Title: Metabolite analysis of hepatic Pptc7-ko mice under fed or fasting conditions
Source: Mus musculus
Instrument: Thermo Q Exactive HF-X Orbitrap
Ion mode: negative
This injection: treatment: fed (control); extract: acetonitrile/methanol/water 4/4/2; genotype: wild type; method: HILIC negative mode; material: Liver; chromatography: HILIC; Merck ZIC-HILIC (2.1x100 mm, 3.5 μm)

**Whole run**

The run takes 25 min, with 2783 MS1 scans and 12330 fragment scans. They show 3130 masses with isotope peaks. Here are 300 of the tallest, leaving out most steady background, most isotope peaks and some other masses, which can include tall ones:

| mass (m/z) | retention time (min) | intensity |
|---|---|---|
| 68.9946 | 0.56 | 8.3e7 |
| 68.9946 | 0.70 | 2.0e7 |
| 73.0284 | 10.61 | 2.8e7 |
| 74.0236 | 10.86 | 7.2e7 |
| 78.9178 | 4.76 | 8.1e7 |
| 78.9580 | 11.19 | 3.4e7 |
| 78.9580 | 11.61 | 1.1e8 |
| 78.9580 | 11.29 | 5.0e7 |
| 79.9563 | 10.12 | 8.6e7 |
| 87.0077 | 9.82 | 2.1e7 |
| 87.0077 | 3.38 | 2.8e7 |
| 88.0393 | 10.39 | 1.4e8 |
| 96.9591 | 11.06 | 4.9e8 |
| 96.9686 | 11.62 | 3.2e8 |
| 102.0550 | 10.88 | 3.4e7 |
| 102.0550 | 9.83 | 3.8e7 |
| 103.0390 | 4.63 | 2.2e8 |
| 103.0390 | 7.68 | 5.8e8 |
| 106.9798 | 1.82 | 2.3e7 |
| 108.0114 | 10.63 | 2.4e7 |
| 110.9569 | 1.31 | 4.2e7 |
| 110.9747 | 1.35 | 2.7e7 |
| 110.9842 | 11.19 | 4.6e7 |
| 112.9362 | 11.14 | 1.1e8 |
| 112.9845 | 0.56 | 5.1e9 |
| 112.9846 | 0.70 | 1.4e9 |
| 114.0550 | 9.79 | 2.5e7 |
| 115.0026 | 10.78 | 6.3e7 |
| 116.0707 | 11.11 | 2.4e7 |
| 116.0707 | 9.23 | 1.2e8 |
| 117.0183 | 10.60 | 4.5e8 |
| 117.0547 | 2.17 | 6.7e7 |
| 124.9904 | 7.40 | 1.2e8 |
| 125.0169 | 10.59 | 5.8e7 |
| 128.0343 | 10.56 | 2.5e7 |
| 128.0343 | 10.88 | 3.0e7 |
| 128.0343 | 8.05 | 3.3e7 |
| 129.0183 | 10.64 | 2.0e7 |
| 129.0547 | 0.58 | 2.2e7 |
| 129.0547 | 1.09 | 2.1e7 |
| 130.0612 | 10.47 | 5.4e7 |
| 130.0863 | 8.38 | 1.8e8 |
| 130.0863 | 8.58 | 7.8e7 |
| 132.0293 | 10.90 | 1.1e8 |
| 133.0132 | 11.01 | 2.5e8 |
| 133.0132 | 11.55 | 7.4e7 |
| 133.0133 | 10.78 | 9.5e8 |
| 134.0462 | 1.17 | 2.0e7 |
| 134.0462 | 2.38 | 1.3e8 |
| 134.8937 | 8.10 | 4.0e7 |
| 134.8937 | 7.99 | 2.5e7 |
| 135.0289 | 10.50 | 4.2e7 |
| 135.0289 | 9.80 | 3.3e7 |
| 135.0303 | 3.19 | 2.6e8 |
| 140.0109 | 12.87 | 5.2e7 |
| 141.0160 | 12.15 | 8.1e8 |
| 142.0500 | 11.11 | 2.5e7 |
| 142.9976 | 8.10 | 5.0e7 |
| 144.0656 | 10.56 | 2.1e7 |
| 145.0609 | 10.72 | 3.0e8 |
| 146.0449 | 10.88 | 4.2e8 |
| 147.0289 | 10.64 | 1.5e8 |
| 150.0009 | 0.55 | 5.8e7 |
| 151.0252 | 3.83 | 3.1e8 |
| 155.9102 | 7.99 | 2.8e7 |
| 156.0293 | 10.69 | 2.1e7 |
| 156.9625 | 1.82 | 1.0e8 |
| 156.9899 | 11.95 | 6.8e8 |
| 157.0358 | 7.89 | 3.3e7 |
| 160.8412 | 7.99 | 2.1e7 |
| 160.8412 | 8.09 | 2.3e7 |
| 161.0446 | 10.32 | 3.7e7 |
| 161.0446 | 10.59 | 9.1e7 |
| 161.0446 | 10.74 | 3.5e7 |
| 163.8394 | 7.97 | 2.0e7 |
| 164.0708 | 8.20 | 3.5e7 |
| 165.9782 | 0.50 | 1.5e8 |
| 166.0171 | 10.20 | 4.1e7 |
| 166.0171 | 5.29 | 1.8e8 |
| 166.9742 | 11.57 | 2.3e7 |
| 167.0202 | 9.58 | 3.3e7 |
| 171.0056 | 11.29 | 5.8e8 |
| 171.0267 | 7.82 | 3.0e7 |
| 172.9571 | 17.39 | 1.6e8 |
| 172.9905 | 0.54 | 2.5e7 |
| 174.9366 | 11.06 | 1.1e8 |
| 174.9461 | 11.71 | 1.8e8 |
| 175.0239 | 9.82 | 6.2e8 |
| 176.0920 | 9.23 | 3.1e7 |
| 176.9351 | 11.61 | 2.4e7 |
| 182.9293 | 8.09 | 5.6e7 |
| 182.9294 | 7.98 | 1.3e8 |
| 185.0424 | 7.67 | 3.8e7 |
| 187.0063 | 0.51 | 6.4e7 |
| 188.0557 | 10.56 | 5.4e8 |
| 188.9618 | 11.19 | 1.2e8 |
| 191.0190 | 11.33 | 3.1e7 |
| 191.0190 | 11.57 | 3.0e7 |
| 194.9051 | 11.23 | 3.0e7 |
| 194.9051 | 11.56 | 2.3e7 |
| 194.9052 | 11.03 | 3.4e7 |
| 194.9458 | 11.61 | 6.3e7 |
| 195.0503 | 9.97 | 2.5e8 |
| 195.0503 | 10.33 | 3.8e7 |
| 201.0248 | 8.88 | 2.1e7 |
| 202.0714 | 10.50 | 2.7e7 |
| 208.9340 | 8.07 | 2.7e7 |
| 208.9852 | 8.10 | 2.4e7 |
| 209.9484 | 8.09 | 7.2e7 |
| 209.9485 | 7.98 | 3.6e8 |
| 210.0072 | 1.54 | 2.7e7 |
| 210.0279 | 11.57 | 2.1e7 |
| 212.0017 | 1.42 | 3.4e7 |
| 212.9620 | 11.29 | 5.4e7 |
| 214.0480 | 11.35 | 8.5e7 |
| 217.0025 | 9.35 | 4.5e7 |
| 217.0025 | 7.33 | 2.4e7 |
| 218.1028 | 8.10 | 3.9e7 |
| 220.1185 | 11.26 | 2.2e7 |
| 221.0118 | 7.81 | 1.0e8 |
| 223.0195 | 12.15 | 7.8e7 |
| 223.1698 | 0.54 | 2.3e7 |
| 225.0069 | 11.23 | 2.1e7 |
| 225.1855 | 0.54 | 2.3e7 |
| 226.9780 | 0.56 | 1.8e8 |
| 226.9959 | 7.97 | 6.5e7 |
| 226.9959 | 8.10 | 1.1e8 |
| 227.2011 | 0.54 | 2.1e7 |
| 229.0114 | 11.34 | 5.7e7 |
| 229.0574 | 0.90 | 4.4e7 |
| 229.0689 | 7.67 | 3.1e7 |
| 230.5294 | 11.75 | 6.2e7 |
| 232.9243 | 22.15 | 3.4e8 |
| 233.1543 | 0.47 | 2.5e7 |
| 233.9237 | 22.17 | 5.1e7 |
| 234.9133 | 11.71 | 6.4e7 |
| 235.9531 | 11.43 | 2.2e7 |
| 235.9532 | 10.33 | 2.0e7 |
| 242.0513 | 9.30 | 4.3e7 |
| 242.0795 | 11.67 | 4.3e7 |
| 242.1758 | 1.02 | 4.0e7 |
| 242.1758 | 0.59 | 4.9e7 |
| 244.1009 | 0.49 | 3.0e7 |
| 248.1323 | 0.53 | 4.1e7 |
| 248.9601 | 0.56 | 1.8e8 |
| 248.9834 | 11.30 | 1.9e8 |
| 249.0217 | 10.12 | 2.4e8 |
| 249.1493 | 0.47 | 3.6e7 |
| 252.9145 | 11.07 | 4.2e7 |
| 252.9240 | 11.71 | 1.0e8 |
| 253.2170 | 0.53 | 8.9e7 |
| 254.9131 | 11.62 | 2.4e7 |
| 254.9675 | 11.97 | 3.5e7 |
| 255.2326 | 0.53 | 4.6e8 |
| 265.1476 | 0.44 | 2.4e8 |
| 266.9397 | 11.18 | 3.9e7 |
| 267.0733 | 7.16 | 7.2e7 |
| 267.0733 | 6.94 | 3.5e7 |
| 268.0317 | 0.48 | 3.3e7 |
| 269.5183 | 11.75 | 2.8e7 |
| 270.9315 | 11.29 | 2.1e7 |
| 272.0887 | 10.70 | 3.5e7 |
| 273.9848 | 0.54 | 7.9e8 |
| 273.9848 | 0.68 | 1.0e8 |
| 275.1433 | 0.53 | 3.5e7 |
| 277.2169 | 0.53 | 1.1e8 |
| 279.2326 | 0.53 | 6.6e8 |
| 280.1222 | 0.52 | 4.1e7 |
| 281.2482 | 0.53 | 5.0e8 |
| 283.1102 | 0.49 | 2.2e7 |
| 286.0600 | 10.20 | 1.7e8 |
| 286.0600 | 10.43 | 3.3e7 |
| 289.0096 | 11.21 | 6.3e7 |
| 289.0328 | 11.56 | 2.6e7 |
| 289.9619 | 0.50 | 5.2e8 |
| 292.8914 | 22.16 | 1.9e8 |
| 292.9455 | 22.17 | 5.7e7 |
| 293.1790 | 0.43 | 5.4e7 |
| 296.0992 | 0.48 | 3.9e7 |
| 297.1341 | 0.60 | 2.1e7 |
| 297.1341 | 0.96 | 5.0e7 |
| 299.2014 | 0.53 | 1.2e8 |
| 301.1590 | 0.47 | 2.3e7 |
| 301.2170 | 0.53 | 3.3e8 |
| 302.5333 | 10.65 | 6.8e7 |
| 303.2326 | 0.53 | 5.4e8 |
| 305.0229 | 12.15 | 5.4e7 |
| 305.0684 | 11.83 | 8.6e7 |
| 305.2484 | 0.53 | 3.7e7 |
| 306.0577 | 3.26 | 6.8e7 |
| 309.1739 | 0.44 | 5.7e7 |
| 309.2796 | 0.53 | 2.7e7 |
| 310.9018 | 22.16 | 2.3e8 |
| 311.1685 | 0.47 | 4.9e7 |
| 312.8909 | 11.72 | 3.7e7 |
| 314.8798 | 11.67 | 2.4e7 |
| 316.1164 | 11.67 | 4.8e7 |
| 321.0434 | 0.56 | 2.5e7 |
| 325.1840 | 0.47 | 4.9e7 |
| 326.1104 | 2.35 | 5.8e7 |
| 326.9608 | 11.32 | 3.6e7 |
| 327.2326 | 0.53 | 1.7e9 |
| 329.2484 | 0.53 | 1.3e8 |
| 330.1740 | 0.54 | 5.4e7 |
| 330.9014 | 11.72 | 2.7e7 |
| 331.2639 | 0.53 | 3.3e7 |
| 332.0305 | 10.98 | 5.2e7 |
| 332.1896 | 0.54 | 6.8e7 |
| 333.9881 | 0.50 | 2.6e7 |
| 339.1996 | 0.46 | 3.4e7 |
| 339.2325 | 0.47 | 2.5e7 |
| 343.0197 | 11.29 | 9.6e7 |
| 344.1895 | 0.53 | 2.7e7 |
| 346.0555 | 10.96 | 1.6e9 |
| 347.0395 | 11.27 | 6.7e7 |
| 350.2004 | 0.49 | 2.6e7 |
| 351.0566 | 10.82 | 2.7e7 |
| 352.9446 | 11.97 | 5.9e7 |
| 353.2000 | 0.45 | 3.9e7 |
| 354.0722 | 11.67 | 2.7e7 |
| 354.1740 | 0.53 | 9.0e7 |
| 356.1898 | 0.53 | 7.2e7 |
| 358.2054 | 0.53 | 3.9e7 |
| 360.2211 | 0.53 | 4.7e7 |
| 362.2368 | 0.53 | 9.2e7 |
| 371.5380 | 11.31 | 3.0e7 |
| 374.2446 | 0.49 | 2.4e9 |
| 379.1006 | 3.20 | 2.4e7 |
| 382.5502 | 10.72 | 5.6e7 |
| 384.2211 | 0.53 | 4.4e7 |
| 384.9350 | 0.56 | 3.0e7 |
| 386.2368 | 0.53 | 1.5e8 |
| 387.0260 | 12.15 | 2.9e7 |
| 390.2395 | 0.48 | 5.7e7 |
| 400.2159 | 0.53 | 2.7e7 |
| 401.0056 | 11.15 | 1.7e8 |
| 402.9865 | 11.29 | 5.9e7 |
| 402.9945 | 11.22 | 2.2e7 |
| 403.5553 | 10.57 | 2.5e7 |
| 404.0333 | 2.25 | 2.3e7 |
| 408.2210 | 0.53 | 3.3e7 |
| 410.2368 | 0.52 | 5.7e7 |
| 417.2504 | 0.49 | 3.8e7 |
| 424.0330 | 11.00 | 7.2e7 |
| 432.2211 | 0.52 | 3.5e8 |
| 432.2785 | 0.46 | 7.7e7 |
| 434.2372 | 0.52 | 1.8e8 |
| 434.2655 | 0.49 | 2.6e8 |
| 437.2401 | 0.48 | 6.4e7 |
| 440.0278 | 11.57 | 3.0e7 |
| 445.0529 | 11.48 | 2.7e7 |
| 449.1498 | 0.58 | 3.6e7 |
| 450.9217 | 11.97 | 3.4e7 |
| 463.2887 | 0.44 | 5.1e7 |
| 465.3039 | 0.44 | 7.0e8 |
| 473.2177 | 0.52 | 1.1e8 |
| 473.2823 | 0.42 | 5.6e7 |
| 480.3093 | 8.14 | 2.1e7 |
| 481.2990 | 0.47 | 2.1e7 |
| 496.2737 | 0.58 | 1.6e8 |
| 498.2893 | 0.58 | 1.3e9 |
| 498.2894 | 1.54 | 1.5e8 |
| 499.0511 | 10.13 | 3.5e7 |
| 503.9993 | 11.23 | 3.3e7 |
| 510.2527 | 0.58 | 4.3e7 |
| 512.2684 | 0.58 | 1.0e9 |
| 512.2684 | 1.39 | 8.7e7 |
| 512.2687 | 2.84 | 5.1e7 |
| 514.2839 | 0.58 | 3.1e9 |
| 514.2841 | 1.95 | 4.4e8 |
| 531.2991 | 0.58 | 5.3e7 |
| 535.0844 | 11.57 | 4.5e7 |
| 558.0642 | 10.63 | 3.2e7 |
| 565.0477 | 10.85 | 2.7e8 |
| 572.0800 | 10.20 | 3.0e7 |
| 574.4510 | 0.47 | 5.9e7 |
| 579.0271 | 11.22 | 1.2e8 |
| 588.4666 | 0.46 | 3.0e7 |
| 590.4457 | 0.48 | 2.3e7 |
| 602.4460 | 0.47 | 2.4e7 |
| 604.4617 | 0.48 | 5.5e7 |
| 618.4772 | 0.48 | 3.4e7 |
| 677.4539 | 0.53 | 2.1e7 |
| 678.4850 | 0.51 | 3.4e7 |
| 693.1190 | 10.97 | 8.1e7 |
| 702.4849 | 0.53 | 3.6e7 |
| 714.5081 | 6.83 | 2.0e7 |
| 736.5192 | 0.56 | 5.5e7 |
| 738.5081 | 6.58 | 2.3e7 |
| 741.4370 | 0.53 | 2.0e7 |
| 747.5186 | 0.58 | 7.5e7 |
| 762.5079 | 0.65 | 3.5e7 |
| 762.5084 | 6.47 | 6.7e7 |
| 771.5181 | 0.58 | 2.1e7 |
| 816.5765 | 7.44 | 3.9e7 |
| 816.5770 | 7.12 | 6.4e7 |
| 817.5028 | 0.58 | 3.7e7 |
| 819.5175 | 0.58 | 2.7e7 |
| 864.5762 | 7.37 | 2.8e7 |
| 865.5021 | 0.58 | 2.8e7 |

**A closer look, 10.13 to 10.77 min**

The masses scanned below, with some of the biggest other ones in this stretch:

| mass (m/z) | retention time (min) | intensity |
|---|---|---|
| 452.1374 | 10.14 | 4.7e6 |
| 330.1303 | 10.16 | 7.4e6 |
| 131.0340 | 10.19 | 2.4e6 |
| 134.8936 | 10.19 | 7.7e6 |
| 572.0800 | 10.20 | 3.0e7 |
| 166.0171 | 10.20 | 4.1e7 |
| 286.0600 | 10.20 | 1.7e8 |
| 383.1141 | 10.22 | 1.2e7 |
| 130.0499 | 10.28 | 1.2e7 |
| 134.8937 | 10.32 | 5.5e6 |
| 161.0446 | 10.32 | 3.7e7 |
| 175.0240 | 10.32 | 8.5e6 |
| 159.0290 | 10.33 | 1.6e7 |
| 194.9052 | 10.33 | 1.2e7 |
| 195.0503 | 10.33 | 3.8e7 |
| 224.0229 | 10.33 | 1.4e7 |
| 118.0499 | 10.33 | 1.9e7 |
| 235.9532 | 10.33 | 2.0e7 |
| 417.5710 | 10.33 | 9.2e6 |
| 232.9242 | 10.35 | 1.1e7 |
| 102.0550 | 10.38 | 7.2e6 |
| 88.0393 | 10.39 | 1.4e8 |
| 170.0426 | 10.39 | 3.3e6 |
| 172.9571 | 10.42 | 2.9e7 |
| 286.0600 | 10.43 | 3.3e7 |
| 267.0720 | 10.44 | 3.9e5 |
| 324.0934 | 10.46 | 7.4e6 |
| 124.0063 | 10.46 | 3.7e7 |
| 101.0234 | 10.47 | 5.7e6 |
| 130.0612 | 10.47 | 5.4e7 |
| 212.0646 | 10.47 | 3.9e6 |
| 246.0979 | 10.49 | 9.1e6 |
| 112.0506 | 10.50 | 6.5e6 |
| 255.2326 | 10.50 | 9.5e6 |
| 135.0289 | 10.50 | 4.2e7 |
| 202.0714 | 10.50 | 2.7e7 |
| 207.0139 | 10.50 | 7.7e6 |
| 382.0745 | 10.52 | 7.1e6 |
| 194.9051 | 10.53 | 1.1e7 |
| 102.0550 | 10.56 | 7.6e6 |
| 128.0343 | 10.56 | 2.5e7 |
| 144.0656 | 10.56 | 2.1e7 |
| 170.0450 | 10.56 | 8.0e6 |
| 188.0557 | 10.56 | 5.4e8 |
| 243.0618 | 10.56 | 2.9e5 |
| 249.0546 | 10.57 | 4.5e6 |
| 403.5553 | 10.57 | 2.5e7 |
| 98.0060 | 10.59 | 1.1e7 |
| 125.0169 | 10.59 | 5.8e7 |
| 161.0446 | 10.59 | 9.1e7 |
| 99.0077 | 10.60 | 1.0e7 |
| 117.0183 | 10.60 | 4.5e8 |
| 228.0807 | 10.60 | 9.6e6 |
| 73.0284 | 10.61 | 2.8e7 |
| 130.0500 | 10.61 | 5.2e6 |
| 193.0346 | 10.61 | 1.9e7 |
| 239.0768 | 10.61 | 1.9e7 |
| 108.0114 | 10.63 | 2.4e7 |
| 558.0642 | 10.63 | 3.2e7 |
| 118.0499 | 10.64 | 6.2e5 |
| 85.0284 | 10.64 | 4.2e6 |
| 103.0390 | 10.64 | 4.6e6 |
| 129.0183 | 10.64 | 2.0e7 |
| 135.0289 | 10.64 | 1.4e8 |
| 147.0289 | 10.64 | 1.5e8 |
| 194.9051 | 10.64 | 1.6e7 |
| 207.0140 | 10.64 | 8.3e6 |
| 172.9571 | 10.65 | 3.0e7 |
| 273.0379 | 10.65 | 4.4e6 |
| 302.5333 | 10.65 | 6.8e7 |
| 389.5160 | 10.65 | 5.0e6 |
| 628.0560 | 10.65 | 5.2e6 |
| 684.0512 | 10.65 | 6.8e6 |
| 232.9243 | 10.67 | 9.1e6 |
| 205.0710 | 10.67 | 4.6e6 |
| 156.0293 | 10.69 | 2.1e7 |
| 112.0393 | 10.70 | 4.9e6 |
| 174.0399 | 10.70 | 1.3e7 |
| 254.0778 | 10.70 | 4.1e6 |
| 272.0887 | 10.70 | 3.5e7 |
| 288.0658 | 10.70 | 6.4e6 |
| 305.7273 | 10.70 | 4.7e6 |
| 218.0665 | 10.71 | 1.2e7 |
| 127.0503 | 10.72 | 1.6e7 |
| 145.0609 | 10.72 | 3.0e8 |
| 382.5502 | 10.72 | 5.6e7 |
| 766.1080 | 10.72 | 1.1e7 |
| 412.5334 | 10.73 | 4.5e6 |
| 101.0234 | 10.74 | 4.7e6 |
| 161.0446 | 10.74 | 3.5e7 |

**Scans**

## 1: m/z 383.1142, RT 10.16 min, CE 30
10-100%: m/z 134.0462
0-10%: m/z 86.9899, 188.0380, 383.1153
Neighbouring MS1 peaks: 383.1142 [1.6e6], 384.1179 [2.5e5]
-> Neutral formula C14H20N6O5S ([M-H]-); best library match S-adenosylhomocysteine, SMILES Nc1ncnc2c1ncn2C1OC(CSCCC(N)C(=O)O)C(O)C1O. A positional isomer or stereoisomer could give the same spectrum.
Annotated peaks:
- 383.1153 precursor
- 188.0380 C7H10NO3S-
- 134.0462 C5H4N5- deprotonated adenine
- 86.9899 C3H3OS-

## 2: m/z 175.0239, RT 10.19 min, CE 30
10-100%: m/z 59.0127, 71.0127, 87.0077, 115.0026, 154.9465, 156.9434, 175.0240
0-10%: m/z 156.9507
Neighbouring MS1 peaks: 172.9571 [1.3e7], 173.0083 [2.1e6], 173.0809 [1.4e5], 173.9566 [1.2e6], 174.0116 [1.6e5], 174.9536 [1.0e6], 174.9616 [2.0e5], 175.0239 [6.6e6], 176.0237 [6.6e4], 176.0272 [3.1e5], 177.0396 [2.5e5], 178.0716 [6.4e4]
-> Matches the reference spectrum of Ascorbic acid. Formula C6H8O6, ion [M-H]-, structure O=C1OC(C(O)CO)C(O)=C1O. Could also be OCC(O)c1oc(O)c(O)c1O. Compound class: Dihydrofurans.
Annotated peaks:
- 175.0240 precursor
- 115.0026 C4H3O4-
- 87.0077 C3H3O3-
- 71.0127 C3H3O2-
- 59.0127 C2H3O2-

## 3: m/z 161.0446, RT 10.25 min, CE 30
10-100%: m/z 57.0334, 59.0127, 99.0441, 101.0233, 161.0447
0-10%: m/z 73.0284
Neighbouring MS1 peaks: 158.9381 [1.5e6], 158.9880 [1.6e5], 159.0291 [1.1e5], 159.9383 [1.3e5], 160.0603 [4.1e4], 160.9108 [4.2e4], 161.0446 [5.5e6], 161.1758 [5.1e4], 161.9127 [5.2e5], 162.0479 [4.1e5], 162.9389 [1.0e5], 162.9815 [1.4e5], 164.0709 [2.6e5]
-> Level 2: Meglutol | C6H10O5 | [M-H]- | CC(O)(CC(=O)O)CC(=O)O.
Annotated peaks:
- 161.0447 precursor
- 101.0233 C4H5O3- from *C(C)(O)CC(=O)O
- 99.0441 C5H7O2-
- 73.0284 C3H5O2-
- 59.0127 C2H3O2- acetate or sugar cross-ring ion
- 57.0334 C3H5O-

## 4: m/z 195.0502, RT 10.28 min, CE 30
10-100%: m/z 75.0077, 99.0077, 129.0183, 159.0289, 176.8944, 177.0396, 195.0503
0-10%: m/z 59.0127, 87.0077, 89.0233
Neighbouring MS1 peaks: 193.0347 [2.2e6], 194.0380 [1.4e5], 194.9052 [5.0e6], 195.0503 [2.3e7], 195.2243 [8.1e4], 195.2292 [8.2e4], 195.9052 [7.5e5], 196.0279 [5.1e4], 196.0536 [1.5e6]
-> Level 3: C6H12O7 | [M-H]- | Gluconic acid or isomer | O=C(O)C(O)C(O)C(O)C(O)CO.
Annotated peaks:
- 195.0503 precursor
- 177.0396 C6H9O6-
- 159.0289 C6H7O5-
- 129.0183 C5H5O4-
- 99.0077 C4H3O3-
- 89.0233 C3H5O3-
- 87.0077 C3H3O3-
- 75.0077 C2H3O3-
- 59.0127 C2H3O2-

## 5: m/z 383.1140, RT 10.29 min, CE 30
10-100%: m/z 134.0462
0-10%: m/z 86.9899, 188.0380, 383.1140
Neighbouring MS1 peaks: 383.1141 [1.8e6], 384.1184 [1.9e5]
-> [M-H]- of S-adenosylhomocysteine (C14H20N6O5S); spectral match. Nc1ncnc2c1ncn2C1OC(CSCCC(N)C(=O)O)C(O)C1O. (5-deoxyribonucleosides).
Annotated peaks:
- 383.1140 precursor
- 188.0380 C7H10NO3S-
- 134.0462 C5H4N5- deprotonated adenine
- 86.9899 C3H3OS-

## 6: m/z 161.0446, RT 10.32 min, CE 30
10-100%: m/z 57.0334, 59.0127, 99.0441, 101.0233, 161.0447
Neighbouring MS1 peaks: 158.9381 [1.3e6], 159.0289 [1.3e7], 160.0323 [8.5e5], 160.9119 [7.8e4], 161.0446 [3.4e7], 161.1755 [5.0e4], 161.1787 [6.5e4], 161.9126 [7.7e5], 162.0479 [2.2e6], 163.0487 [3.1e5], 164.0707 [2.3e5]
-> Composition C6H9O5-; not identified further. Class: Fatty Acyls. May be an in-source fragment.
Annotated peaks:
- 161.0447 precursor
- 101.0233 C4H5O3-
- 99.0441 C5H7O2-
- 59.0127 C2H3O2-
- 57.0334 C3H5O-

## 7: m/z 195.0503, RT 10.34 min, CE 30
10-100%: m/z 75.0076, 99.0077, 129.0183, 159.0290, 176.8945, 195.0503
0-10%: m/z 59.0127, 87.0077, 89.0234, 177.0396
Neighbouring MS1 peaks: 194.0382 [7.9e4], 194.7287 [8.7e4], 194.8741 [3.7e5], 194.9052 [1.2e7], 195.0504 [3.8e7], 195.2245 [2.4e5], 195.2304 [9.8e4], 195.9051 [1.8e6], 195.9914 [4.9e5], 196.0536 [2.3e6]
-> [M-H]- of C6H12O7. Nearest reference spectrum Gluconic acid, O=C(O)C(O)C(O)C(O)C(O)CO; the fit is partial, so an isomer is as likely. Isomers are not excluded.
Annotated peaks:
- 195.0503 precursor
- 177.0396 C6H9O6-
- 159.0290 C6H7O5-
- 129.0183 C5H5O4-
- 99.0077 C4H3O3-
- 89.0234 C3H5O3-
- 87.0077 C3H3O3-
- 75.0076 C2H3O3-
- 59.0127 C2H3O2-

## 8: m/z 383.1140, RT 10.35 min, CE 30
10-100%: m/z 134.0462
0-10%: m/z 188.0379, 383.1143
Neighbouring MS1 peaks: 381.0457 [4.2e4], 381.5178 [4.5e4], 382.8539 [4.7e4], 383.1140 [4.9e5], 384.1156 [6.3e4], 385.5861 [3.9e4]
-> S-adenosylhomocysteine, C14H20N6O5S, [M-H]-, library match (level 2). SMILES Nc1ncnc2c1ncn2C1OC(CSCCC(N)C(=O)O)C(O)C1O.
Annotated peaks:
- 383.1143 precursor
- 188.0379 C7H10NO3S-
- 134.0462 C5H4N5- deprotonated adenine

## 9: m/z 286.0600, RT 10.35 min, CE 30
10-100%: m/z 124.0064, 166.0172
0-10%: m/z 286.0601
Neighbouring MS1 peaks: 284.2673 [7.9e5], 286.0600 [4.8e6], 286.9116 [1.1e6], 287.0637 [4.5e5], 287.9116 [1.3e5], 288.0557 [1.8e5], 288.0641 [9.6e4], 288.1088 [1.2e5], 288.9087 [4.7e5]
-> Ion C8H16NO8S-, likely [M-H]- of C8H17NO8S; structure open.
Annotated peaks:
- 286.0601 precursor
- 166.0172 C4H8NO4S-
- 124.0064 C2H6NO3S-

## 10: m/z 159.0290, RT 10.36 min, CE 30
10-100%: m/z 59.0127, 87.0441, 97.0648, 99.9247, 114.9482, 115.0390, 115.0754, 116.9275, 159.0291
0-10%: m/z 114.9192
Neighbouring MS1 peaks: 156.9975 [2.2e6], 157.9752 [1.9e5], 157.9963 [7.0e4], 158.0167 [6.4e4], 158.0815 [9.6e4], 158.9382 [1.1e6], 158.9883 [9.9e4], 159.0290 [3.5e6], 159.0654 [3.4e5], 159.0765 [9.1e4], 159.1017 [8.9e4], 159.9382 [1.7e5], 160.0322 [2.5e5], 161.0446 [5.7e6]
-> Appears at about the same time as scan 4, which has this ion among its fragments, so it may be a piece broken off in the ion source. Going by this scan only: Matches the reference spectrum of 2-oxoadipate. Formula C6H8O5, ion [M-H]-, structure O=C(O)CCCC(=O)C(=O)O. (Organic acids and derivatives > Keto acids and derivatives).
Annotated peaks:
- 159.0291 precursor
- 115.0390 C5H7O3-
- 87.0441 C4H7O2- from *CCCC(=O)O
- 59.0127 C2H3O2- acetate or sugar cross-ring ion

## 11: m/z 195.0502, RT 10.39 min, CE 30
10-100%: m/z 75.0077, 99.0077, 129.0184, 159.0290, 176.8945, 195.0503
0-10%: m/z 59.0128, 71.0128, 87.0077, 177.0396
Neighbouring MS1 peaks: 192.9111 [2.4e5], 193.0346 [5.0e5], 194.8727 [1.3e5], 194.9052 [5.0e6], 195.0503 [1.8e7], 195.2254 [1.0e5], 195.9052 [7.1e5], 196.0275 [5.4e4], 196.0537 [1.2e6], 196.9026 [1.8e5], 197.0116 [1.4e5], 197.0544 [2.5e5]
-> Level 3: C6H12O7 | [M-H]- | Gluconic acid or isomer | O=C(O)C(O)C(O)C(O)C(O)CO.
Annotated peaks:
- 195.0503 precursor
- 177.0396 C6H9O6-
- 159.0290 C6H7O5-
- 129.0184 C5H5O4-
- 99.0077 C4H3O3-
- 87.0077 C3H3O3-
- 75.0077 C2H3O3-
- 71.0128 C3H3O2-
- 59.0128 C2H3O2-

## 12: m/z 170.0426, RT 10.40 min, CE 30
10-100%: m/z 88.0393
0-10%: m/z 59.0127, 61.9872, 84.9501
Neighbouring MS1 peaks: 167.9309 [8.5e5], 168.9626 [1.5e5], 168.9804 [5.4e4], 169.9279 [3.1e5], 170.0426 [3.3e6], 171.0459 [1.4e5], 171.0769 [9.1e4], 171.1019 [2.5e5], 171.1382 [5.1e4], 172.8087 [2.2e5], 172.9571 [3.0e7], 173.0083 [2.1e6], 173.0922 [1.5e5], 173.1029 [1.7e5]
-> Ion formula probably C5H9NNaO4-. This ion alone may not settle the call.
Annotated peaks:
- 88.0393 C3H6NO2-
- 59.0127 C2H3O2-

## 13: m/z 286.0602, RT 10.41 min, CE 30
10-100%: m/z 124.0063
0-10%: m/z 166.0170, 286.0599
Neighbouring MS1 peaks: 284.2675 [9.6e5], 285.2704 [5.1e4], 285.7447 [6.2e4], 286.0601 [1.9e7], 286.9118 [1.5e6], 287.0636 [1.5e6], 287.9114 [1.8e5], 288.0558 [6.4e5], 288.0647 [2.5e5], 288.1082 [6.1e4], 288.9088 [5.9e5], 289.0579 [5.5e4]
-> Ion C8H16NO8S-, likely [M-H]- of C8H17NO8S; structure open.
Annotated peaks:
- 286.0599 precursor
- 166.0170 C4H8NO4S-
- 124.0063 C2H6NO3S-

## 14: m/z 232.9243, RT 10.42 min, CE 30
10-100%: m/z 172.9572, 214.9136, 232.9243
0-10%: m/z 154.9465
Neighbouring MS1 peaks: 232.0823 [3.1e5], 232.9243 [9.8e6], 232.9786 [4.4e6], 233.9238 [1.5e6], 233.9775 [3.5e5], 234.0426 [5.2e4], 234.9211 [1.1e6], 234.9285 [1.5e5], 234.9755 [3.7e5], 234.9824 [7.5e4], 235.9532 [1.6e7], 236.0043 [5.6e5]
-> Likely inorganic or metal-containing ion.

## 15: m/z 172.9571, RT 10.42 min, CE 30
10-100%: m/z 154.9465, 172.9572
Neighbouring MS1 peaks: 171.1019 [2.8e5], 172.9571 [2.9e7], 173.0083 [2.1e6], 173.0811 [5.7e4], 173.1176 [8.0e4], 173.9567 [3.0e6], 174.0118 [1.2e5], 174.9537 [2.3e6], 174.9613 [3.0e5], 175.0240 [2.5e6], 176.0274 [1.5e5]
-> Likely inorganic or metal-containing ion.

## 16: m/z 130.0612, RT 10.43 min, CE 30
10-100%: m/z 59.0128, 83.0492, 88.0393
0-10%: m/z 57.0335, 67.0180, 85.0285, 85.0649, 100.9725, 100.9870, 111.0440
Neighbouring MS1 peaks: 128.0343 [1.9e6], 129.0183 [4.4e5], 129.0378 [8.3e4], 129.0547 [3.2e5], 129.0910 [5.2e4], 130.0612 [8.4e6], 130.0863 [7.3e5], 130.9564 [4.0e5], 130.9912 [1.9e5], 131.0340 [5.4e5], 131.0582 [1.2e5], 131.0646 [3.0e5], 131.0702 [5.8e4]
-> No formula scored well. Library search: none.

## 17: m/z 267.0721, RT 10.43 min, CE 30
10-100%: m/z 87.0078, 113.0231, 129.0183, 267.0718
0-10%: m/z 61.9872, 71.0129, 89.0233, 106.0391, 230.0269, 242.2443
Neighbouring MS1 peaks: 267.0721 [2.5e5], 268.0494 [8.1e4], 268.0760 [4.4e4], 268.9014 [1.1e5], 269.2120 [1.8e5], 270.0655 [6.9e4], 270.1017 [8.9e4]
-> Composition C9H15O9-; not identified further.
Annotated peaks:
- 267.0718 precursor
- 129.0183 C5H5O4-
- 113.0231 C5H5O3-
- 89.0233 C3H5O3-
- 87.0078 C3H3O3-
- 71.0129 C3H3O2-

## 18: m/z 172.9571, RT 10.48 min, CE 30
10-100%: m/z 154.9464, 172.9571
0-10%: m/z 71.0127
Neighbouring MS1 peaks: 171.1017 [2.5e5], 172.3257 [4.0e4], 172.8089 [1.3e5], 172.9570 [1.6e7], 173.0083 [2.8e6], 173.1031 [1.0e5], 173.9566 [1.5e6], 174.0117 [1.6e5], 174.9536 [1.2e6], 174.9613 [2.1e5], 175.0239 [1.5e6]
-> Likely inorganic or metal-containing ion.

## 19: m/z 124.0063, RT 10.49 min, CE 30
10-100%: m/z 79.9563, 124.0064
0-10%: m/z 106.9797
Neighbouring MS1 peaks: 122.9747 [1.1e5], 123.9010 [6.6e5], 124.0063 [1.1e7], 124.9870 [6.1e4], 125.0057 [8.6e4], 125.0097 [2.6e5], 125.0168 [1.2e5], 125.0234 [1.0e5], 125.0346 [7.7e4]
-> Likely inorganic or metal-containing ion.

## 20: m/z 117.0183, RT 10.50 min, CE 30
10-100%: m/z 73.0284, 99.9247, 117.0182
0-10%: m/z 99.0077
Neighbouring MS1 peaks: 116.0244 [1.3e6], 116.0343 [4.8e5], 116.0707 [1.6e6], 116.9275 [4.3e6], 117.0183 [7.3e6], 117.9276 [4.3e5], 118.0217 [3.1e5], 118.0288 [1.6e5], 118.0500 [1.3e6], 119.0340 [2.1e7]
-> Likely Succinic acid, O=C(O)CCC(=O)O (C4H6O4, [M-H]-).
Chance of each structure for C4H6O4 [M-H]-:
- 0.72 Succinic acid, O=C(O)CCC(=O)O
- 0.28 not listed
Annotated peaks:
- 117.0182 precursor
- 99.0077 C4H3O3-
- 73.0284 C3H5O2-

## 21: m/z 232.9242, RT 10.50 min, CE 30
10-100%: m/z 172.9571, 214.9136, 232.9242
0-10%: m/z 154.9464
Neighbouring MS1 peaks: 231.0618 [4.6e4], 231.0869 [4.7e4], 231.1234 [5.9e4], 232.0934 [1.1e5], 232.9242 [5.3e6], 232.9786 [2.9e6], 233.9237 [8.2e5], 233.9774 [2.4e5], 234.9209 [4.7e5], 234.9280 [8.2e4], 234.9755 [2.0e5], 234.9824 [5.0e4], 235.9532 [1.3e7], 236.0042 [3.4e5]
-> Likely inorganic or metal-containing ion.

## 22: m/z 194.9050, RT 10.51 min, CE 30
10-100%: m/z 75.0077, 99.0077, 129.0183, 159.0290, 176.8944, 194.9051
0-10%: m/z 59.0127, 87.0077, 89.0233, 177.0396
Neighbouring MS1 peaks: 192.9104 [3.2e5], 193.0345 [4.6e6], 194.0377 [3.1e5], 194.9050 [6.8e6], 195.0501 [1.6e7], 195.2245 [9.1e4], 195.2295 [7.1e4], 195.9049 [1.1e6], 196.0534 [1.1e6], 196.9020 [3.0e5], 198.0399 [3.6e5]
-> Likely inorganic or metal-containing ion. This scan alone may not settle the call. The spectrum may be mixed.

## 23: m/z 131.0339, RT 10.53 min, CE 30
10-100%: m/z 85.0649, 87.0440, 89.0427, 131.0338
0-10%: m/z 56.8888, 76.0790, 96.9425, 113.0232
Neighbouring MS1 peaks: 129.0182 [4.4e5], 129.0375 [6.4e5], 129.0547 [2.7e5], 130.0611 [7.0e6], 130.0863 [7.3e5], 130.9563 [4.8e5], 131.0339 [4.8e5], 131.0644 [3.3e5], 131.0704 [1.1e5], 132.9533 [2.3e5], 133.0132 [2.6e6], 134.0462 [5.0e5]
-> Precursor loses CO2 to 87.0440. No formula scored well. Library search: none. The spectrum may be mixed.

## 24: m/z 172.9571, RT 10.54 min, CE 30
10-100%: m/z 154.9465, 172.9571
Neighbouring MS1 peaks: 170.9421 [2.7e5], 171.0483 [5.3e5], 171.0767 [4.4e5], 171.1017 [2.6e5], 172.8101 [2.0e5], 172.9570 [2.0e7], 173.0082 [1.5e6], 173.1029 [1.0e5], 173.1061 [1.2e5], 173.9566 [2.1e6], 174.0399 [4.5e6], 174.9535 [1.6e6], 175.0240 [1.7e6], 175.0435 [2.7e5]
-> Likely inorganic or metal-containing ion.

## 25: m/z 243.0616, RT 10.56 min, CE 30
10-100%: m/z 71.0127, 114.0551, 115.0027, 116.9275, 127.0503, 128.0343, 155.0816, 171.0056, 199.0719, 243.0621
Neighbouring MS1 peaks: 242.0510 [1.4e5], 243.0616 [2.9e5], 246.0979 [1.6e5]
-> Composition C9H11N2O6-; not identified further. Class: Peptidomimetics.
Annotated peaks:
- 243.0621 precursor
- 199.0719 C8H11N2O4-
- 155.0816 C7H11N2O2-
- 128.0343 C5H6NO3-
- 127.0503 C5H7N2O2-
- 115.0027 C4H3O4-
- 114.0551 C5H8NO2-
- 71.0127 C3H3O2-

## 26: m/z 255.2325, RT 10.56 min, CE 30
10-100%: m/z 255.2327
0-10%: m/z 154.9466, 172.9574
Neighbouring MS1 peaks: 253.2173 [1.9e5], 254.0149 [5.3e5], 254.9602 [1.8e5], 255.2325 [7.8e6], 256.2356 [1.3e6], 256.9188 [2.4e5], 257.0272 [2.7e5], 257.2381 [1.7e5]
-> Ion formula probably C16H31O2-. May be an in-source fragment.

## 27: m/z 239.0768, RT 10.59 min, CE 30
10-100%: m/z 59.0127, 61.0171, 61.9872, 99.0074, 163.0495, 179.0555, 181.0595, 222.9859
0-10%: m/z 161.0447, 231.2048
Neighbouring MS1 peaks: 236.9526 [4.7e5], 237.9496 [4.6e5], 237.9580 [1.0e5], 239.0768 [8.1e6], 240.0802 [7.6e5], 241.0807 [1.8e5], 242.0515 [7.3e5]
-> Composition C8H15O8-; not identified further. Some main peaks are unassigned, so the spectrum may be mixed.

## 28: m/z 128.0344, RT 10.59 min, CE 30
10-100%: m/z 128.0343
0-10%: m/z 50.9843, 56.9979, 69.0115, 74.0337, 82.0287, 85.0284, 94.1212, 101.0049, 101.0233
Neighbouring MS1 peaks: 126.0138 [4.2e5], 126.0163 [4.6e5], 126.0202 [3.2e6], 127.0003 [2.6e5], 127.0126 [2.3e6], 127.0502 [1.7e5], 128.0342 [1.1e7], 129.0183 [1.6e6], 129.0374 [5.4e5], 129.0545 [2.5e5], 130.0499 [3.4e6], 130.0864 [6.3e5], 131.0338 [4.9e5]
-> Precursor loses HCN to 101.0233, HNCO to 85.0284, CH2O2 to 82.0287. No formula scored well. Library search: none.

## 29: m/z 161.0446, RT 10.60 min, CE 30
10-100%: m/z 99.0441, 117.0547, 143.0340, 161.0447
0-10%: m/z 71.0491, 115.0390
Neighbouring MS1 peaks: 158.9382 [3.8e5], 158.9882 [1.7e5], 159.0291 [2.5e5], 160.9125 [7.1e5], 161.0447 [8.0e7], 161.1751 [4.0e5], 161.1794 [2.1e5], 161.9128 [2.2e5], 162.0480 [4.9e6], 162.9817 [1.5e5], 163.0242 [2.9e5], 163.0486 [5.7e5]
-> Composition C6H9O5-; not identified further. Class: Fatty Acyls.
Annotated peaks:
- 161.0447 precursor
- 143.0340 C6H7O4-
- 117.0547 C5H9O3-
- 115.0390 C5H7O3-
- 99.0441 C5H7O2-
- 71.0491 C4H7O-

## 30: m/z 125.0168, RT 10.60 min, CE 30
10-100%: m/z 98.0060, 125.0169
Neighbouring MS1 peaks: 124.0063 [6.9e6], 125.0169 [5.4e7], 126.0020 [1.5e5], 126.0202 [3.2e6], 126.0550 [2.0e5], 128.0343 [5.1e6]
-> Ion C5H5N2S-, likely [M-H]- of C5H6N2S; structure open.
Annotated peaks:
- 125.0169 precursor
- 98.0060 C4H4NS-

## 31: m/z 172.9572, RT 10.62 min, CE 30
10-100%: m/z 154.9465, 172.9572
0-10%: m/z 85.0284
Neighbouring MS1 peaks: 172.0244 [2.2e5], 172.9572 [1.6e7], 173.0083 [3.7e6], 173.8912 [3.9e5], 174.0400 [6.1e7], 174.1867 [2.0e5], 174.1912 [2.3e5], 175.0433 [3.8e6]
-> Likely inorganic or metal-containing ion.

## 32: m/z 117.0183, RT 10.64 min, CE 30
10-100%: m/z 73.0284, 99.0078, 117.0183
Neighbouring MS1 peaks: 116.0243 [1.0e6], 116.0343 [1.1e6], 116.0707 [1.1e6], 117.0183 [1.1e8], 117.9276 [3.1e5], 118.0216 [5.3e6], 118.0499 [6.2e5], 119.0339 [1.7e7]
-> Likely Succinic acid, O=C(O)CCC(=O)O (C4H6O4, [M-H]-).
Chance of each structure for C4H6O4 [M-H]-:
- 0.72 Succinic acid, O=C(O)CCC(=O)O
- 0.28 not listed
Annotated peaks:
- 117.0183 precursor
- 99.0078 C4H3O3-
- 73.0284 C3H5O2-

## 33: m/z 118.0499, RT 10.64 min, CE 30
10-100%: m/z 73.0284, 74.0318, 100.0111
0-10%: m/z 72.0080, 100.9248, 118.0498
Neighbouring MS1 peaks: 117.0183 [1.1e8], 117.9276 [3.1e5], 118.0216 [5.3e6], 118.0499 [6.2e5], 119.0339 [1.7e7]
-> Precursor loses CH3NO to 73.0284. No formula scored well. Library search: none. The spectrum may be mixed.

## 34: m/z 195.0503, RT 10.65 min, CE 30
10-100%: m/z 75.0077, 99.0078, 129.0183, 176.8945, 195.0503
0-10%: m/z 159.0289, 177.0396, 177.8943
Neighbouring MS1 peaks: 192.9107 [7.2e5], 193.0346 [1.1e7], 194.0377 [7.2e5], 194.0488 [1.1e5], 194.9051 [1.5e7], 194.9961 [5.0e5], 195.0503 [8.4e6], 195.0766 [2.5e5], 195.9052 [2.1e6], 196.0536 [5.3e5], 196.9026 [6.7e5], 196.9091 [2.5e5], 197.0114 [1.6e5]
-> Ion formula probably C6H11O7-. This spectrum alone may not be enough to confirm it. The spectrum may be mixed.

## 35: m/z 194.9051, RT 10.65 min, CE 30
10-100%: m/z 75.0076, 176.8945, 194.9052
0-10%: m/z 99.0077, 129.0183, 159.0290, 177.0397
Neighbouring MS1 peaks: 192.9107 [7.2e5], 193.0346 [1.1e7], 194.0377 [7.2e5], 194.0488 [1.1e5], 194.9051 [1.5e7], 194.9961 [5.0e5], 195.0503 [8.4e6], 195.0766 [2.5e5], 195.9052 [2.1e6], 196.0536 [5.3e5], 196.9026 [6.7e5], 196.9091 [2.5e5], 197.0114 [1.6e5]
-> Likely inorganic or metal-containing ion. This scan alone may not settle the call.

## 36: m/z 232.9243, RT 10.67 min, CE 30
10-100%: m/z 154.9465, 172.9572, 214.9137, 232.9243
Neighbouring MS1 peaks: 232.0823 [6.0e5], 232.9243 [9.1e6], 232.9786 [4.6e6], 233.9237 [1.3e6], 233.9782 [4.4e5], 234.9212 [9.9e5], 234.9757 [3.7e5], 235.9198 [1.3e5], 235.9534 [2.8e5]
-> Likely inorganic or metal-containing ion.

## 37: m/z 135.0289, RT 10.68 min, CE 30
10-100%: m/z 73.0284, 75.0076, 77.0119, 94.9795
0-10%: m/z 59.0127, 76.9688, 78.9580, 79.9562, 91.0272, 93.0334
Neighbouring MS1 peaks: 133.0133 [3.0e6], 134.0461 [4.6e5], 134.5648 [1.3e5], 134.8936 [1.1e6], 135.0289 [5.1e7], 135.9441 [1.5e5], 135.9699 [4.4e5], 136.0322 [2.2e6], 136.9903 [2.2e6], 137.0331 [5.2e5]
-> Composition C4H7O5-; not identified further. This scan alone may not settle the call.
Annotated peaks:
- 75.0076 C2H3O3-
- 73.0284 C3H5O2-
- 59.0127 C2H3O2-

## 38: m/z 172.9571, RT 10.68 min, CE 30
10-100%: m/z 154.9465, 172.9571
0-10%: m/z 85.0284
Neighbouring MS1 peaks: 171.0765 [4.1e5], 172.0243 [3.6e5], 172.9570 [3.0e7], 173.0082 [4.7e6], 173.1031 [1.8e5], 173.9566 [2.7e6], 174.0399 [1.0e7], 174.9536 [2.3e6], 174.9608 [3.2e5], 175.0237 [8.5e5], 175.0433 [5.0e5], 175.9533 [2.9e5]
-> Likely inorganic or metal-containing ion.

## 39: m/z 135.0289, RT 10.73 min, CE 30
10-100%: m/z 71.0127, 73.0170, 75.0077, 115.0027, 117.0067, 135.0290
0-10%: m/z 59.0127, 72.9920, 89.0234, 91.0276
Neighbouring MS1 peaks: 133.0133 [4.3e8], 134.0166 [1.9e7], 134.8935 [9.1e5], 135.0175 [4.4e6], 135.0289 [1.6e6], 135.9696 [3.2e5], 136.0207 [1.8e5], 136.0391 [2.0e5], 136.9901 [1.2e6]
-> Composition C4H7O5-; not identified further. The spectrum may be mixed.

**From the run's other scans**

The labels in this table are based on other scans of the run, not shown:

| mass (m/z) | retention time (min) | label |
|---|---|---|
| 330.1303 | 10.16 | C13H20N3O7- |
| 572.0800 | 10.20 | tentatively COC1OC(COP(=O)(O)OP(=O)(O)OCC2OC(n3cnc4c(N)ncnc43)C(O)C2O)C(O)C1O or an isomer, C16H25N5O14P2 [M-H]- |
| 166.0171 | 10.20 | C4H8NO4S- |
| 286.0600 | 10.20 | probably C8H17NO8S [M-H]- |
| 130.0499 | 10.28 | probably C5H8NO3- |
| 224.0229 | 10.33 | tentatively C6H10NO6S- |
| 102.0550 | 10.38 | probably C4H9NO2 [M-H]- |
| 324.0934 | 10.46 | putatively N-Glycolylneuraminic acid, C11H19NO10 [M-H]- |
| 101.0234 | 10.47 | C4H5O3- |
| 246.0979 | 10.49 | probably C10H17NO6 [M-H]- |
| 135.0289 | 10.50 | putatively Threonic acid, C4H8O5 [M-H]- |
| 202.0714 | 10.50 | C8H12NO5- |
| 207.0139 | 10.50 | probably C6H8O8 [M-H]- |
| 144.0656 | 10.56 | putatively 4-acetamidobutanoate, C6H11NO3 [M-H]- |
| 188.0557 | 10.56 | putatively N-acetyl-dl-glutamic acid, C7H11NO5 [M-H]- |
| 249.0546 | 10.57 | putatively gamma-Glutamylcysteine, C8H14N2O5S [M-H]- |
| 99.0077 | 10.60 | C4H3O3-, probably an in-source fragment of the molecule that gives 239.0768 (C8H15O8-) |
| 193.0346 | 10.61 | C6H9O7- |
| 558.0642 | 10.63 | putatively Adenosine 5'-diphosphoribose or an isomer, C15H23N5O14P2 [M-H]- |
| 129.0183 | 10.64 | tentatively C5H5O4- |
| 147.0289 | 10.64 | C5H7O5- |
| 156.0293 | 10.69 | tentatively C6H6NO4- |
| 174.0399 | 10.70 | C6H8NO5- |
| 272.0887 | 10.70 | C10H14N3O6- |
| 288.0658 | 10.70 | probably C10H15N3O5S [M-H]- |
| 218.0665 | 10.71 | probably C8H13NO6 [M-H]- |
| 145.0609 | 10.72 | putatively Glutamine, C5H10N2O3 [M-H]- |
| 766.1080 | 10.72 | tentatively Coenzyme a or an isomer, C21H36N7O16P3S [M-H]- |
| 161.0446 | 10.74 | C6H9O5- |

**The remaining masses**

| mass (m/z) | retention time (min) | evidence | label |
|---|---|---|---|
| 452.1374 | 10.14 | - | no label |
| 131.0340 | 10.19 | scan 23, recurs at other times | no label (perhaps background, or a peak's tail) |
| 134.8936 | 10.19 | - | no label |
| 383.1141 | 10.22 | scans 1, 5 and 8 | putatively S-adenosylhomocysteine, C14H20N6O5S [M-H]- |
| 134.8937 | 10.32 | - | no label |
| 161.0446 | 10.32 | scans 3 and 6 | putatively Meglutol, C6H10O5 [M-H]- |
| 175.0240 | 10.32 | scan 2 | putatively Ascorbic acid or an isomer, C6H8O6 [M-H]- |
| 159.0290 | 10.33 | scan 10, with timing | putatively 2-oxoadipate, C6H8O5 [M-H]-, though it may just be an in-source fragment of the molecule that gives 195.0503 (tentatively Gluconic acid or an isomer) |
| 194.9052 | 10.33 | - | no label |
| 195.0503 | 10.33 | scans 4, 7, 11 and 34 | tentatively Gluconic acid or an isomer, C6H12O7 [M-H]- |
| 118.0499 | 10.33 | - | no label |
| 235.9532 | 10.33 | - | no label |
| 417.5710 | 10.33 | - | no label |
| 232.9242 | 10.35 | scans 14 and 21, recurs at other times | probably an inorganic or metal-containing ion (perhaps background, or a peak's tail) |
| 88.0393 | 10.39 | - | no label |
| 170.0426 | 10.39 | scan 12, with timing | probably [M-H+HCOONa]- of the molecule that gives 102.0550 (C4H9NO2) |
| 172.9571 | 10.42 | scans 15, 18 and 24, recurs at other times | probably an inorganic or metal-containing ion (perhaps background, or a peak's tail) |
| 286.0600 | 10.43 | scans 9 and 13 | probably C8H17NO8S [M-H]- |
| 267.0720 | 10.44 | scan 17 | C9H15O9- |
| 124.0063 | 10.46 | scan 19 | probably an inorganic or metal-containing ion |
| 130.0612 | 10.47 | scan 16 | no label |
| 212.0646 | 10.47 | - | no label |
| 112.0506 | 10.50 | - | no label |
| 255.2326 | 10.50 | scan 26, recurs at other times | tentatively C16H31O2- (perhaps background, or a peak's tail) |
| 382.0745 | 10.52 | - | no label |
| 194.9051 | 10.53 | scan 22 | probably an inorganic or metal-containing ion |
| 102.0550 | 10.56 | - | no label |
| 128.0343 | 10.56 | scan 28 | no label |
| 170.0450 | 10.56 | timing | probably [M-H-H2O]- of the molecule that gives 188.0557 (putatively N-acetyl-dl-glutamic acid) |
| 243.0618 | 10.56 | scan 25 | C9H11N2O6- |
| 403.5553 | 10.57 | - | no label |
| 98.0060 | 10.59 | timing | probably an in-source fragment of the molecule that gives 125.0169 (C5H6N2S) |
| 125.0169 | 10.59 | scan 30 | probably C5H6N2S [M-H]- |
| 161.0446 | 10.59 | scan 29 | C6H9O5- |
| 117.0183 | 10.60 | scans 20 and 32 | likely Succinic acid, C4H6O4 [M-H]- |
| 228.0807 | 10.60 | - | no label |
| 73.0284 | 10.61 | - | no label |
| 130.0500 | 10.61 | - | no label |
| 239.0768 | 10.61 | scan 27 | probably C8H15O8- (the spectrum may be mixed) |
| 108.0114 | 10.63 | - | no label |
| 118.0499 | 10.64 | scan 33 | no label |
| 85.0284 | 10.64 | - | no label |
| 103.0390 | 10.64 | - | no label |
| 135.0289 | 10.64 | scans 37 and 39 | probably C4H7O5- |
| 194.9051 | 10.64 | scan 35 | probably an inorganic or metal-containing ion |
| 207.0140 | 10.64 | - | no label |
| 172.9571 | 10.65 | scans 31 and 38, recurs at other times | probably an inorganic or metal-containing ion (perhaps background, or a peak's tail) |
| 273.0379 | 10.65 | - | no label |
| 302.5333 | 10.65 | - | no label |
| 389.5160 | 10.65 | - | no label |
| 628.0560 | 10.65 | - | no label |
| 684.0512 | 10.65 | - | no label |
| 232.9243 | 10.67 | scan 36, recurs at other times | probably an inorganic or metal-containing ion (perhaps background, or a peak's tail) |
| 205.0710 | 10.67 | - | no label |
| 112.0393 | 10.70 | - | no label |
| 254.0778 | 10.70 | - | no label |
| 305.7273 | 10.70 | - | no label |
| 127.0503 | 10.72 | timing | probably [M-H-H2O]- of the molecule that gives 145.0609 (putatively Glutamine) |
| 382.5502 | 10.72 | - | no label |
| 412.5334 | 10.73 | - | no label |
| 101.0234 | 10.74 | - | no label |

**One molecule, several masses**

- At 10.38 min, 2 masses probably come from one molecule, C4H9NO2: 102.0550 [M-H]- and 170.0426 [M-H+HCOONa]-.
- At 10.56 min, 2 masses probably come from one molecule, putatively N-acetyl-dl-glutamic acid (C7H11NO5): 188.0557 [M-H]- and 170.0450 [M-H-H2O]-.
- At 10.59 min, 2 masses probably come from one molecule, C5H6N2S: 125.0169 [M-H]- and 98.0060 fragment.
- At 10.72 min, 2 masses probably come from one molecule, putatively Glutamine (C5H10N2O3): 145.0609 [M-H]- and 127.0503 [M-H-H2O]-.